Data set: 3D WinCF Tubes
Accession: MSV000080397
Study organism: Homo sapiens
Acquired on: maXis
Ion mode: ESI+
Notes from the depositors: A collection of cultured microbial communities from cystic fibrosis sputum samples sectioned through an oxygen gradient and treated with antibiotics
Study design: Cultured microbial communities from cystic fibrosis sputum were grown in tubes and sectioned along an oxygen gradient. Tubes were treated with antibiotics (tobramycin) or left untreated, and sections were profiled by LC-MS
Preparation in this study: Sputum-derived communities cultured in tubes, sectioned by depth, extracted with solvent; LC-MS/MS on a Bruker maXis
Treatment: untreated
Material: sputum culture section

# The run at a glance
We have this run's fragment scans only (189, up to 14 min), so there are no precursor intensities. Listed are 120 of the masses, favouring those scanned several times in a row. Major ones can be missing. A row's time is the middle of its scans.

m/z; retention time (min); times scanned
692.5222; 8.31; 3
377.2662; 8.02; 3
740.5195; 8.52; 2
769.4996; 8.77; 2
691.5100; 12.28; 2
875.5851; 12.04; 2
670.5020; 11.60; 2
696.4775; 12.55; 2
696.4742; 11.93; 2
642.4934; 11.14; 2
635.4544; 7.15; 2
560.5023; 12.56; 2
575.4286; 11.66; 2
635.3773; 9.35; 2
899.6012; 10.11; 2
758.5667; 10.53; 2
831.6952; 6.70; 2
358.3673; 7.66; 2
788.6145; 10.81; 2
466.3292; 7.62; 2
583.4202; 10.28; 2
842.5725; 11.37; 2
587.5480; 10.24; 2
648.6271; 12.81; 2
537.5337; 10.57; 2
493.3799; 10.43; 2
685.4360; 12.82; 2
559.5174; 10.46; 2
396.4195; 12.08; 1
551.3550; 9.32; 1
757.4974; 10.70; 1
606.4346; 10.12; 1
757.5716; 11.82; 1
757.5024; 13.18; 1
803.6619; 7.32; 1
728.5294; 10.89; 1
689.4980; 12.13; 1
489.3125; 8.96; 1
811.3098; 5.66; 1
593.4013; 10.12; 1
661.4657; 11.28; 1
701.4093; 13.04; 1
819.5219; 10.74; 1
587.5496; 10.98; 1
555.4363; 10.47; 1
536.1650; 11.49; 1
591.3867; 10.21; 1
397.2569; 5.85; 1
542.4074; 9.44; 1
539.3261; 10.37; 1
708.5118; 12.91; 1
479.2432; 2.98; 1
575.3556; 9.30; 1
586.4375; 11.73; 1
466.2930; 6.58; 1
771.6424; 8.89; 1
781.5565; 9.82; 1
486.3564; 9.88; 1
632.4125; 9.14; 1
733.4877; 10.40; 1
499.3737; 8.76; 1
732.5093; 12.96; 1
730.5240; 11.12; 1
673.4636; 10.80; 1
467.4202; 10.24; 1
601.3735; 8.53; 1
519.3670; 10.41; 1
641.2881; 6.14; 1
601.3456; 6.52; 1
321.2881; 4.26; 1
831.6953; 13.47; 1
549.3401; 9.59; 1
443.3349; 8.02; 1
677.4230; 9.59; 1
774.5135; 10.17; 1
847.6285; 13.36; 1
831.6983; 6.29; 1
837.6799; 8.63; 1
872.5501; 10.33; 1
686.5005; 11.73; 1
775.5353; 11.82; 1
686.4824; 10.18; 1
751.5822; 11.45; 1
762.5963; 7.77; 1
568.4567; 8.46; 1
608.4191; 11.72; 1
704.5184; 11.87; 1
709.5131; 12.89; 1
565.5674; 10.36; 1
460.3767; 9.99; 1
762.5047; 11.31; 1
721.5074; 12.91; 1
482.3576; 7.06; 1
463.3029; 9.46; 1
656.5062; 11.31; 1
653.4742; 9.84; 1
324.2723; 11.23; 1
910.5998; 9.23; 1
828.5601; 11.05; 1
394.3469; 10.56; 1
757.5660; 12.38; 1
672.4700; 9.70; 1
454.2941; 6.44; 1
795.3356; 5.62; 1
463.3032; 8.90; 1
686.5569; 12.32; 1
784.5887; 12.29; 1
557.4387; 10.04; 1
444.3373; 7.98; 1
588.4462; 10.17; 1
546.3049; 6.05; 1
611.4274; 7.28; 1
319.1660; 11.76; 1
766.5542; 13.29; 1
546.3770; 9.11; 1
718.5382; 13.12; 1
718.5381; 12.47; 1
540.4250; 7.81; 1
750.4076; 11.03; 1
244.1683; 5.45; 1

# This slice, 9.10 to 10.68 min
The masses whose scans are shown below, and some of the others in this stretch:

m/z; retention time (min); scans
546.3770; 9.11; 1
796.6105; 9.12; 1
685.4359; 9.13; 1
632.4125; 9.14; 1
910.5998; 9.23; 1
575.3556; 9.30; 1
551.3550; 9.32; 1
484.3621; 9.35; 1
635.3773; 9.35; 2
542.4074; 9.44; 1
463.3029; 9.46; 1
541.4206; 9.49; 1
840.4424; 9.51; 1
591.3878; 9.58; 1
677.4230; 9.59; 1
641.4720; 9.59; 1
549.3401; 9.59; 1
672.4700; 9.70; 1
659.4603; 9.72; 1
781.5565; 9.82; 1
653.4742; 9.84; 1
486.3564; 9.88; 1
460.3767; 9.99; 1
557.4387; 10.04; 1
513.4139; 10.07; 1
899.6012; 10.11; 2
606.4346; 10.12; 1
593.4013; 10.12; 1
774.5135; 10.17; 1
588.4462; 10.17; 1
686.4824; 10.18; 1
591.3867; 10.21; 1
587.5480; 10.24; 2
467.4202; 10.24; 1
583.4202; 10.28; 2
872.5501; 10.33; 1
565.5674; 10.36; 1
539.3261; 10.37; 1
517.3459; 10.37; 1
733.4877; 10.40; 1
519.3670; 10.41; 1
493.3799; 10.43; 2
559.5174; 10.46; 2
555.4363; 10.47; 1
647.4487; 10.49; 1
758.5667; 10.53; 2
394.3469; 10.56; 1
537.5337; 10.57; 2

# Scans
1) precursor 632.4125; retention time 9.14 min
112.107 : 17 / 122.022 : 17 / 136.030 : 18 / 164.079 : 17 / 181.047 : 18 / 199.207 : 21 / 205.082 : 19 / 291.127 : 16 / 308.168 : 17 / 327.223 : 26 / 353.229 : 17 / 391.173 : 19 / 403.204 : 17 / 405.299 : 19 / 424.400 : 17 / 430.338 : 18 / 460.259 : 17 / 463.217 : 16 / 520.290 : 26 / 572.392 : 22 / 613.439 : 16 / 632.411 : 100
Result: Tentative composition C36H58NO8+. This scan alone may not settle the call.

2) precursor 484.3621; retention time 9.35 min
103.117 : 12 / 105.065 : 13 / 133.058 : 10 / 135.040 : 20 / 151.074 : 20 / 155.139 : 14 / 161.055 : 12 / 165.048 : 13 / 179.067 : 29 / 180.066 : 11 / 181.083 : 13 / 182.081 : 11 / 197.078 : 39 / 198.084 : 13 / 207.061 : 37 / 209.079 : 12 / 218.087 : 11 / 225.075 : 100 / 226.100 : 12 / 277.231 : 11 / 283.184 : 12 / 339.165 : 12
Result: Tentative composition C27H50NO6+.

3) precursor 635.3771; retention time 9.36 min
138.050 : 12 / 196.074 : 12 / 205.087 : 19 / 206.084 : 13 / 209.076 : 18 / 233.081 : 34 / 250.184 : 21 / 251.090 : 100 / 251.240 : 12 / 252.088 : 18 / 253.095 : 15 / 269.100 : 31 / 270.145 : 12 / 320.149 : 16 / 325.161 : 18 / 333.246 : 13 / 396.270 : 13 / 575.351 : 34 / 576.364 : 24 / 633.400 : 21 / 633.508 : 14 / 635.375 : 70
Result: Tentative composition C33H56NaO10+. This ion alone may not settle the call. (p = 0.71).
Assigned peaks: 233.081 C13H13O4+ | 575.351 C31H52NaO8+ loss of C2H4O2 | 635.375 C33H56NaO10+ (precursor)

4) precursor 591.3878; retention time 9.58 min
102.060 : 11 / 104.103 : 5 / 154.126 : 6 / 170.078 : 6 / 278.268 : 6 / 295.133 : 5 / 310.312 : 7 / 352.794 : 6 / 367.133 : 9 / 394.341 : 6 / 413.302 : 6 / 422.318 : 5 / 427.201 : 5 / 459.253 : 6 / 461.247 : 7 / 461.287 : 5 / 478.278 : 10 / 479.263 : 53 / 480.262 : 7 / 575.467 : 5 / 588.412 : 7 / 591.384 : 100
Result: Tentative composition C34H55O8+. This scan alone may not settle the call.

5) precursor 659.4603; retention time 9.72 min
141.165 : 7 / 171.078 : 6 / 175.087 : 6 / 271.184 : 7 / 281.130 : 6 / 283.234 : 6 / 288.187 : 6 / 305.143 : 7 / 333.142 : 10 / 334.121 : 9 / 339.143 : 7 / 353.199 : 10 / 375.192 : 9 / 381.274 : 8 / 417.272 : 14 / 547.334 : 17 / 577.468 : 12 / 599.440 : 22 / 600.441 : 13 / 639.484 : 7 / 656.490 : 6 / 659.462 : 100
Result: Ion C36H64N2NaO7+, likely [M+Na]+ of C36H64N2O7; structure open. This scan alone may not settle the call. (p = 0.85).
Assigned peaks: 171.078 C10H12NaO+ | 175.087 C10H11N2O+ | 283.234 C14H32N2NaO2+ | 547.334 C28H48N2NaO7+ | 659.462 C36H64N2NaO7+ (precursor)

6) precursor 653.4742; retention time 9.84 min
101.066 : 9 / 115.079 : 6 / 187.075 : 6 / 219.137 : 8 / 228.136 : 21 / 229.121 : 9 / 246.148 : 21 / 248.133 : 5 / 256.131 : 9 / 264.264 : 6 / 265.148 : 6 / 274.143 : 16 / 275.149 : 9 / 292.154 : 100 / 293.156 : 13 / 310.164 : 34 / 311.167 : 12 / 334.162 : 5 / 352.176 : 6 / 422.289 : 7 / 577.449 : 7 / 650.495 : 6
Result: Tentative composition C36H65N2O8+. (p = 0.55).
Assigned peaks: 187.075 C12H11O2+ | 219.137 C14H19O2+ | 228.136 C15H18NO+ | 229.121 C15H17O2+ | 246.148 C15H20NO2+ | 256.131 C16H18NO2+ | 274.143 C16H20NO3+ | 275.149 C13H23O6+ | 292.154 C16H22NO4+ | 310.164 C16H24NO5+ | 334.162 C18H24NO5+ | 352.176 C18H26NO6+ | 422.289 C24H40NO5+ | 577.449 C35H61O6+ loss of CH4N2O2

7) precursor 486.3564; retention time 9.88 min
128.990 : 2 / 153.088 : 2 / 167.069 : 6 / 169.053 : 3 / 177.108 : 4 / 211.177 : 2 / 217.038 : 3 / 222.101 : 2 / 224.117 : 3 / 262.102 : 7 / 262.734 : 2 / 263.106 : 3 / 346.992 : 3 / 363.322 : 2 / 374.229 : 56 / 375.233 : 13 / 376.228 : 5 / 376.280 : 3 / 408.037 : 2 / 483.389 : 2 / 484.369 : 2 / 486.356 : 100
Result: Ion C28H49NNaO4+, likely [M+Na]+ of C28H49NO4; structure open. (p = 0.76). Class: Fatty Acyls. This ion alone may not settle the call.
Assigned peaks: 153.088 C7H14NaO2+ | 262.102 C12H17NNaO4+ | 374.229 C20H33NNaO4+ | 486.356 C28H49NNaO4+ (precursor)

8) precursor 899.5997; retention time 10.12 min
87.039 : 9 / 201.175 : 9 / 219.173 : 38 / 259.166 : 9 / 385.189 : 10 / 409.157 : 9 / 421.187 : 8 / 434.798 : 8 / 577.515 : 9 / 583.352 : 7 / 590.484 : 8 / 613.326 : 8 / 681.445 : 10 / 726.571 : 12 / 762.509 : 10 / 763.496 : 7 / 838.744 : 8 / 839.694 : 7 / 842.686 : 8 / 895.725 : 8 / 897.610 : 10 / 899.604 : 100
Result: Tentative composition C56H83O9+. This ion alone may not settle the call.

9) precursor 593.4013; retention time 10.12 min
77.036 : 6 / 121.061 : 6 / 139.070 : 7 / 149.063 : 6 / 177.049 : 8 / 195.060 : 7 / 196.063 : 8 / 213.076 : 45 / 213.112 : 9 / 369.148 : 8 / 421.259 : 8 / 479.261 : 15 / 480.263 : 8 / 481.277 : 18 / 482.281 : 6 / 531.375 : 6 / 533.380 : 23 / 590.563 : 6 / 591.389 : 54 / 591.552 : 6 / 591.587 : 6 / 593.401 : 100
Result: Composition C32H58NaO8+; not identified further. This scan alone may not settle the call.

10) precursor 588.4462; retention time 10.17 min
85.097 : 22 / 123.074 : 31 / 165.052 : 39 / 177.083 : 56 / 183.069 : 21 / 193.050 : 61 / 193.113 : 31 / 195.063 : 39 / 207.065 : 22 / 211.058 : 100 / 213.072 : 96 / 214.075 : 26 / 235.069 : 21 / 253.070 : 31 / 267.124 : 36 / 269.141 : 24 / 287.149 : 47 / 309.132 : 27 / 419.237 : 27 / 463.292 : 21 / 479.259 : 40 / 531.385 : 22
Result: Tentative composition C32H62NO8+. This ion alone may not settle the call.

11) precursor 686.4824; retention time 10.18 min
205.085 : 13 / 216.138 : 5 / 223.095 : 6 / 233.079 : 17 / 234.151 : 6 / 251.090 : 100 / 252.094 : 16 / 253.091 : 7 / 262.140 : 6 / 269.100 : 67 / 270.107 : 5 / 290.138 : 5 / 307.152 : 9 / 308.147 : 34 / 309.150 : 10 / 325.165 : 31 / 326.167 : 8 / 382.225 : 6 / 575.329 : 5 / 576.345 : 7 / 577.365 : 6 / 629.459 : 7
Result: Tentative composition C37H68NO10+. This ion alone may not settle the call. (p = 0.64).
Assigned peaks: 205.085 C12H13O3+ | 216.138 C14H18NO+ | 223.095 C12H15O4+ | 233.079 C13H13O4+ | 251.090 C13H15O5+ | 253.091 C9H17O8+ | 269.100 C13H17O6+ | 290.138 C16H20NO4+ | 307.152 C17H23O5+ | 308.147 C16H22NO5+ | 325.165 C17H25O6+ | 629.459 C35H65O9+ loss of C2H3NO

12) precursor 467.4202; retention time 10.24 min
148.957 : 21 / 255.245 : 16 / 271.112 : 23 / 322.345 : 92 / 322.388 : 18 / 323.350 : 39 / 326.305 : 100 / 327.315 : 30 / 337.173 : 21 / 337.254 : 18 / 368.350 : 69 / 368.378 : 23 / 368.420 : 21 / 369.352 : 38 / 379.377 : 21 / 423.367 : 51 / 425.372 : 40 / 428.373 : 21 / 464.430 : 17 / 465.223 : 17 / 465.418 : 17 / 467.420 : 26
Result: Neutral losses: C3H6 to 425.372. Candidate ion formulas, none certain: C28H55N2O3+, score 0.37. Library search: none.

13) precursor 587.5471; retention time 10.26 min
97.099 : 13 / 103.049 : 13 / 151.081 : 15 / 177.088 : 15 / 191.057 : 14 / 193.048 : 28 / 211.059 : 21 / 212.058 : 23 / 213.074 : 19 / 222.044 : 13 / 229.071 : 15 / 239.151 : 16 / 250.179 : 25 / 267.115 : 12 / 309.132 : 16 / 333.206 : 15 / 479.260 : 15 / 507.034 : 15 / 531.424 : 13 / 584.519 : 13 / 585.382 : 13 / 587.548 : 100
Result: Tentative composition C36H72N2NaO2+. This ion alone may not settle the call.

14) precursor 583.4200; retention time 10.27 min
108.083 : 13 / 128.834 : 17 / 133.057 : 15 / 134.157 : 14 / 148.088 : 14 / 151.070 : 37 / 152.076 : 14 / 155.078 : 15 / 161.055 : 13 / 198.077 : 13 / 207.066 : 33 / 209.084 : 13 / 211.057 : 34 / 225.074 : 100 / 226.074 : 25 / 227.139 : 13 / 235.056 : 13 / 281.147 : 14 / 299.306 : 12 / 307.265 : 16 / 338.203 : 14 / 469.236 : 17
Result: Tentative composition C33H59O8+. This ion alone may not settle the call. Much of the strong signal is not assigned to this ion.

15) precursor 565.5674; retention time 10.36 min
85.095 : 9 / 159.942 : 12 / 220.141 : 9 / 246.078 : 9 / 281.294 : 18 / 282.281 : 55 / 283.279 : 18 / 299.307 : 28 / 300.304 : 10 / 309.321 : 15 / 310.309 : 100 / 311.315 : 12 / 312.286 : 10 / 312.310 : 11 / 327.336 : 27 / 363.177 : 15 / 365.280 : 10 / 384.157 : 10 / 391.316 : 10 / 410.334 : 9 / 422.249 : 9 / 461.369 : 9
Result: Tentative composition C36H73N2O2+. (p = 0.57).
Possible structures for C36H72N2O2 [M+H]+ (probability): N-[2-(hexadecanoylamino)ethyl]octadecanamide, CCCCCCCCCCCCCCCCCC(=O)NCCNC(=O)CCCCCCCCCCCCCCC 0.34 | N-[4-(hexadecanoylamino)butyl]hexadecanamide, CCCCCCCCCCCCCCCC(=O)NCCCCNC(=O)CCCCCCCCCCCCCCC 0.08 | none of these 0.58
Assigned peaks: 281.294 C18H37N2+ | 299.307 C18H39N2O+ | 310.309 C20H40NO+ | 312.286 C19H38NO2+ | 327.336 C20H43N2O+

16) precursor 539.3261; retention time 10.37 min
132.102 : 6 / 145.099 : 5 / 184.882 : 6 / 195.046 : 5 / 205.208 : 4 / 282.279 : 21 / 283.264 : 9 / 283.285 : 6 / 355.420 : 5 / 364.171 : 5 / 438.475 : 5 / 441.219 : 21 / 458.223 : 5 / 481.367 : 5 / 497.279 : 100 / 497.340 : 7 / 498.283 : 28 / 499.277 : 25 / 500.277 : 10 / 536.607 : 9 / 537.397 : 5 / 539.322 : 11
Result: Tentative composition C31H49NaO4P+. This ion alone may not settle the call. (p = 0.73).
Assigned peaks: 441.219 C24H35NaO4P+ loss of C7H14 | 497.279 C28H43NaO4P+ loss of C3H6 | 539.322 C31H49NaO4P+ (precursor)

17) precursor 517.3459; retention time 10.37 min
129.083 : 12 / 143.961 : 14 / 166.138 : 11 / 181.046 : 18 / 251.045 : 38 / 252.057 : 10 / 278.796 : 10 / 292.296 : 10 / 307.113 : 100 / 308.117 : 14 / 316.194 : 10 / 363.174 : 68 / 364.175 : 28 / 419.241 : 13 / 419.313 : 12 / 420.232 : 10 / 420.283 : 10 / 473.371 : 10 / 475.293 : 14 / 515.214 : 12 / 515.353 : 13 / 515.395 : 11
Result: Composition C31H50O4P+; not identified further. This scan alone may not settle the call.

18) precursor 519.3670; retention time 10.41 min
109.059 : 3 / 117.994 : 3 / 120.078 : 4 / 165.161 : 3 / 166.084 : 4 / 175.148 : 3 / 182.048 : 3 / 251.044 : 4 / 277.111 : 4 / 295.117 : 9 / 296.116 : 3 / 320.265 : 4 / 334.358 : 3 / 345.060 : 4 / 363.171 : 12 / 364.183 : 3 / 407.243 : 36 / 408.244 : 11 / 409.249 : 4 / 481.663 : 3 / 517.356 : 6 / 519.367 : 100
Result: Tentative composition C29H52NaO6+. This scan alone may not settle the call.

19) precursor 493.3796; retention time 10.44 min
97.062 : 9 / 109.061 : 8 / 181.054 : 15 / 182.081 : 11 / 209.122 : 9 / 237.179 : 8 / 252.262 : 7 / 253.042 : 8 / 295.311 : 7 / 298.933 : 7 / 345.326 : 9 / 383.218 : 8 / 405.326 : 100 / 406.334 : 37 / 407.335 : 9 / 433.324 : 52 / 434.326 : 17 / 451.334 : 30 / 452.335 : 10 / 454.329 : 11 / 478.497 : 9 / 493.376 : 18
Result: Neutral losses: C3H6 to 451.334. No formula scored well. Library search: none.

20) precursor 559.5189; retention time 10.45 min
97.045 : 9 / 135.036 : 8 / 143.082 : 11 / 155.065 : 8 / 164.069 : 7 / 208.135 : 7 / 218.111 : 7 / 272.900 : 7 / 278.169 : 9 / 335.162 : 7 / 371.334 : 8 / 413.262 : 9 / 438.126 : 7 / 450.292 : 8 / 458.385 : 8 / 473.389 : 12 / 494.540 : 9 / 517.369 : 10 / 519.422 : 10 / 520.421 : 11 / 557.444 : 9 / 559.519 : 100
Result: Tentative composition C34H68N2NaO2+. This ion alone may not settle the call.

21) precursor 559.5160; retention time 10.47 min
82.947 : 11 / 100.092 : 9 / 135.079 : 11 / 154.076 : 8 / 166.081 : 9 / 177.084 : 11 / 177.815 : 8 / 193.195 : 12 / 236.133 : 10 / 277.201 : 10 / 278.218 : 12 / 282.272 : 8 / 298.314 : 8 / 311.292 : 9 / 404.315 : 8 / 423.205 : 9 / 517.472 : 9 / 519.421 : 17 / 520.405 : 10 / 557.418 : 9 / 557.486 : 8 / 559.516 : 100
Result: Tentative composition C34H68N2NaO2+. This ion alone may not settle the call.

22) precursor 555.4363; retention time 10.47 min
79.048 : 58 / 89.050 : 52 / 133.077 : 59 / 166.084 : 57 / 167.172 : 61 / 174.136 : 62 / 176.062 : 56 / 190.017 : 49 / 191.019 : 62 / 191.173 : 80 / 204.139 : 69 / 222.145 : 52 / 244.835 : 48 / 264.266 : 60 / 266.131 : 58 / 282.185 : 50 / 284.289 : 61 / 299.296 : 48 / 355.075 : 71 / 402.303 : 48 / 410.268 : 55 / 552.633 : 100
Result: Tentative composition C31H59N2O6+. This ion alone may not settle the call.

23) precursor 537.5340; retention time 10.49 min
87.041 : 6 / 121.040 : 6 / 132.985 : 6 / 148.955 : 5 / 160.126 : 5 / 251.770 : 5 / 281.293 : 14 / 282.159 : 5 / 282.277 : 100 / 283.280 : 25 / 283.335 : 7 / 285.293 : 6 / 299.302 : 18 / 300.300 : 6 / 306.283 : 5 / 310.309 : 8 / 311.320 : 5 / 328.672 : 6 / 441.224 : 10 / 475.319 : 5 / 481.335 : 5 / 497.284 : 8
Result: Tentative composition C34H69N2O2+. (p = 0.54).
Possible structures for C34H68N2O2 [M+H]+ (probability): N-[2-(hexadecanoylamino)ethyl]hexadecanamide, CCCCCCCCCCCCCCCC(=O)NCCNC(=O)CCCCCCCCCCCCCCC 0.29 | none of these 0.71
Assigned peaks: 281.293 C18H37N2+ | 282.277 C18H36NO+ | 283.335 C20H43+ | 299.302 C18H39N2O+ | 310.309 C20H40NO+

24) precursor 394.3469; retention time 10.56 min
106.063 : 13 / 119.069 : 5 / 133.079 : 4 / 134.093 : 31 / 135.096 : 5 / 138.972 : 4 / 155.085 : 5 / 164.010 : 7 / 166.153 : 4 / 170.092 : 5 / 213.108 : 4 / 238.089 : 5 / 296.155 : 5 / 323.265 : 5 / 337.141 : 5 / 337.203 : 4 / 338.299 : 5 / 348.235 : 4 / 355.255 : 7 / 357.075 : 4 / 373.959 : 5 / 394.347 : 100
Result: Tentative composition C28H44N+. This scan alone may not settle the call.

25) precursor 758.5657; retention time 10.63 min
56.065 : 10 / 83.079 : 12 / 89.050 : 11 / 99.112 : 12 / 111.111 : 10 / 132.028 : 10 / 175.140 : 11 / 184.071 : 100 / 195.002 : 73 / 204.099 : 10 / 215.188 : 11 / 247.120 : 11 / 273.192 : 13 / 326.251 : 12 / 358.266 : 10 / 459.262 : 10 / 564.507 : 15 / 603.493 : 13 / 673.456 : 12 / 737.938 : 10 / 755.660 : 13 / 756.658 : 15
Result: Lipid: PC 34:2 (C42H80NO8P, [M+H]+). Only the total of carbons and double bonds is known.
Assigned peaks: 132.028 C4H6NO4+ | 184.071 C5H15NO4P+ | 603.493 C38H67O5+

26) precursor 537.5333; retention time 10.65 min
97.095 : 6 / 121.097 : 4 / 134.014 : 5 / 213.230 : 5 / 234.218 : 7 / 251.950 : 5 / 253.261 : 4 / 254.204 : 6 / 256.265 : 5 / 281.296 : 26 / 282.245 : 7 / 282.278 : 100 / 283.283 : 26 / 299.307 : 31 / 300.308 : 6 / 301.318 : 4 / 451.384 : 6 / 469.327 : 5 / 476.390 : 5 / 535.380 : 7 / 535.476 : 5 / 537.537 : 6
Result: Tentative composition C34H69N2O2+. This scan alone may not settle the call. (p = 0.73).
Possible structures for C34H68N2O2 [M+H]+ (probability): N-[2-(hexadecanoylamino)ethyl]hexadecanamide, CCCCCCCCCCCCCCCC(=O)NCCNC(=O)CCCCCCCCCCCCCCC 0.24 | 2-hexyl-N-[2-(2-hexyldecanoylamino)ethyl]decanamide, CCCCCCCCC(CCCCCC)C(=O)NCCNC(=O)C(CCCCCC)CCCCCCCC 0.04 | none of these 0.72
Assigned peaks: 121.097 C4H13N2O2+ | 281.296 C18H37N2+ | 282.278 C18H36NO+ | 299.307 C18H39N2O+ | 301.318 C18H41N2O+ | 537.537 C34H69N2O2+ (precursor)

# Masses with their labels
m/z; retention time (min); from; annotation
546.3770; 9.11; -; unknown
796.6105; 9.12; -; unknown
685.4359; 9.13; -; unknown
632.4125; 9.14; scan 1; tentatively C36H58NO8+
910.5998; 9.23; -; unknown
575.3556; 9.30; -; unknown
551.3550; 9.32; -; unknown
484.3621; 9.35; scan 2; tentatively C27H50NO6+
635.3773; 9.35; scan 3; tentatively C33H56NaO10+
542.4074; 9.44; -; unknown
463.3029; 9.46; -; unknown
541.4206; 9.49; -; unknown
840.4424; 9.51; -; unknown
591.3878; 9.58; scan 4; tentatively C34H55O8+
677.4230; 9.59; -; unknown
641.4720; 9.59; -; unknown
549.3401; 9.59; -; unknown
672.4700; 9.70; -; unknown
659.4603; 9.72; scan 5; probably C36H64N2O7 [M+Na]+
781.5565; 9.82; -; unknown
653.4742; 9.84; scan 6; tentatively C36H65N2O8+
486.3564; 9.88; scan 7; probably C28H49NO4 [M+Na]+
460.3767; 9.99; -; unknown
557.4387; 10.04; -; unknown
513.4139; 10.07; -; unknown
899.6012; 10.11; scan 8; tentatively C56H83O9+
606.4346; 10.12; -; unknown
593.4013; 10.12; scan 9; probably C32H58NaO8+
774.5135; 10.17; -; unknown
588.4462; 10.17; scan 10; tentatively C32H62NO8+
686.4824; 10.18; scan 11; tentatively C37H68NO10+
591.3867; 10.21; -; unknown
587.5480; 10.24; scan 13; tentatively C36H72N2NaO2+
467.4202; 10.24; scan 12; unknown
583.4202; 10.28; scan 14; tentatively C33H59O8+ (the spectrum may be mixed)
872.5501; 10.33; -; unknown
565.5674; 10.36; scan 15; tentatively C36H73N2O2+
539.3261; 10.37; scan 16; tentatively C31H49NaO4P+
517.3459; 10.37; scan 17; probably C31H50O4P+
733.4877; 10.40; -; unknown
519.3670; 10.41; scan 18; tentatively C29H52NaO6+
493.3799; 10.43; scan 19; unknown
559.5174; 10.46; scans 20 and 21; tentatively C34H68N2NaO2+
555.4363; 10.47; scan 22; tentatively C31H59N2O6+
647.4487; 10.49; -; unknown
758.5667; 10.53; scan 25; PC 34:2, C42H80NO8P [M+H]+
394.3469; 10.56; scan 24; tentatively C28H44N+
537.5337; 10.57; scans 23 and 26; tentatively C34H69N2O2+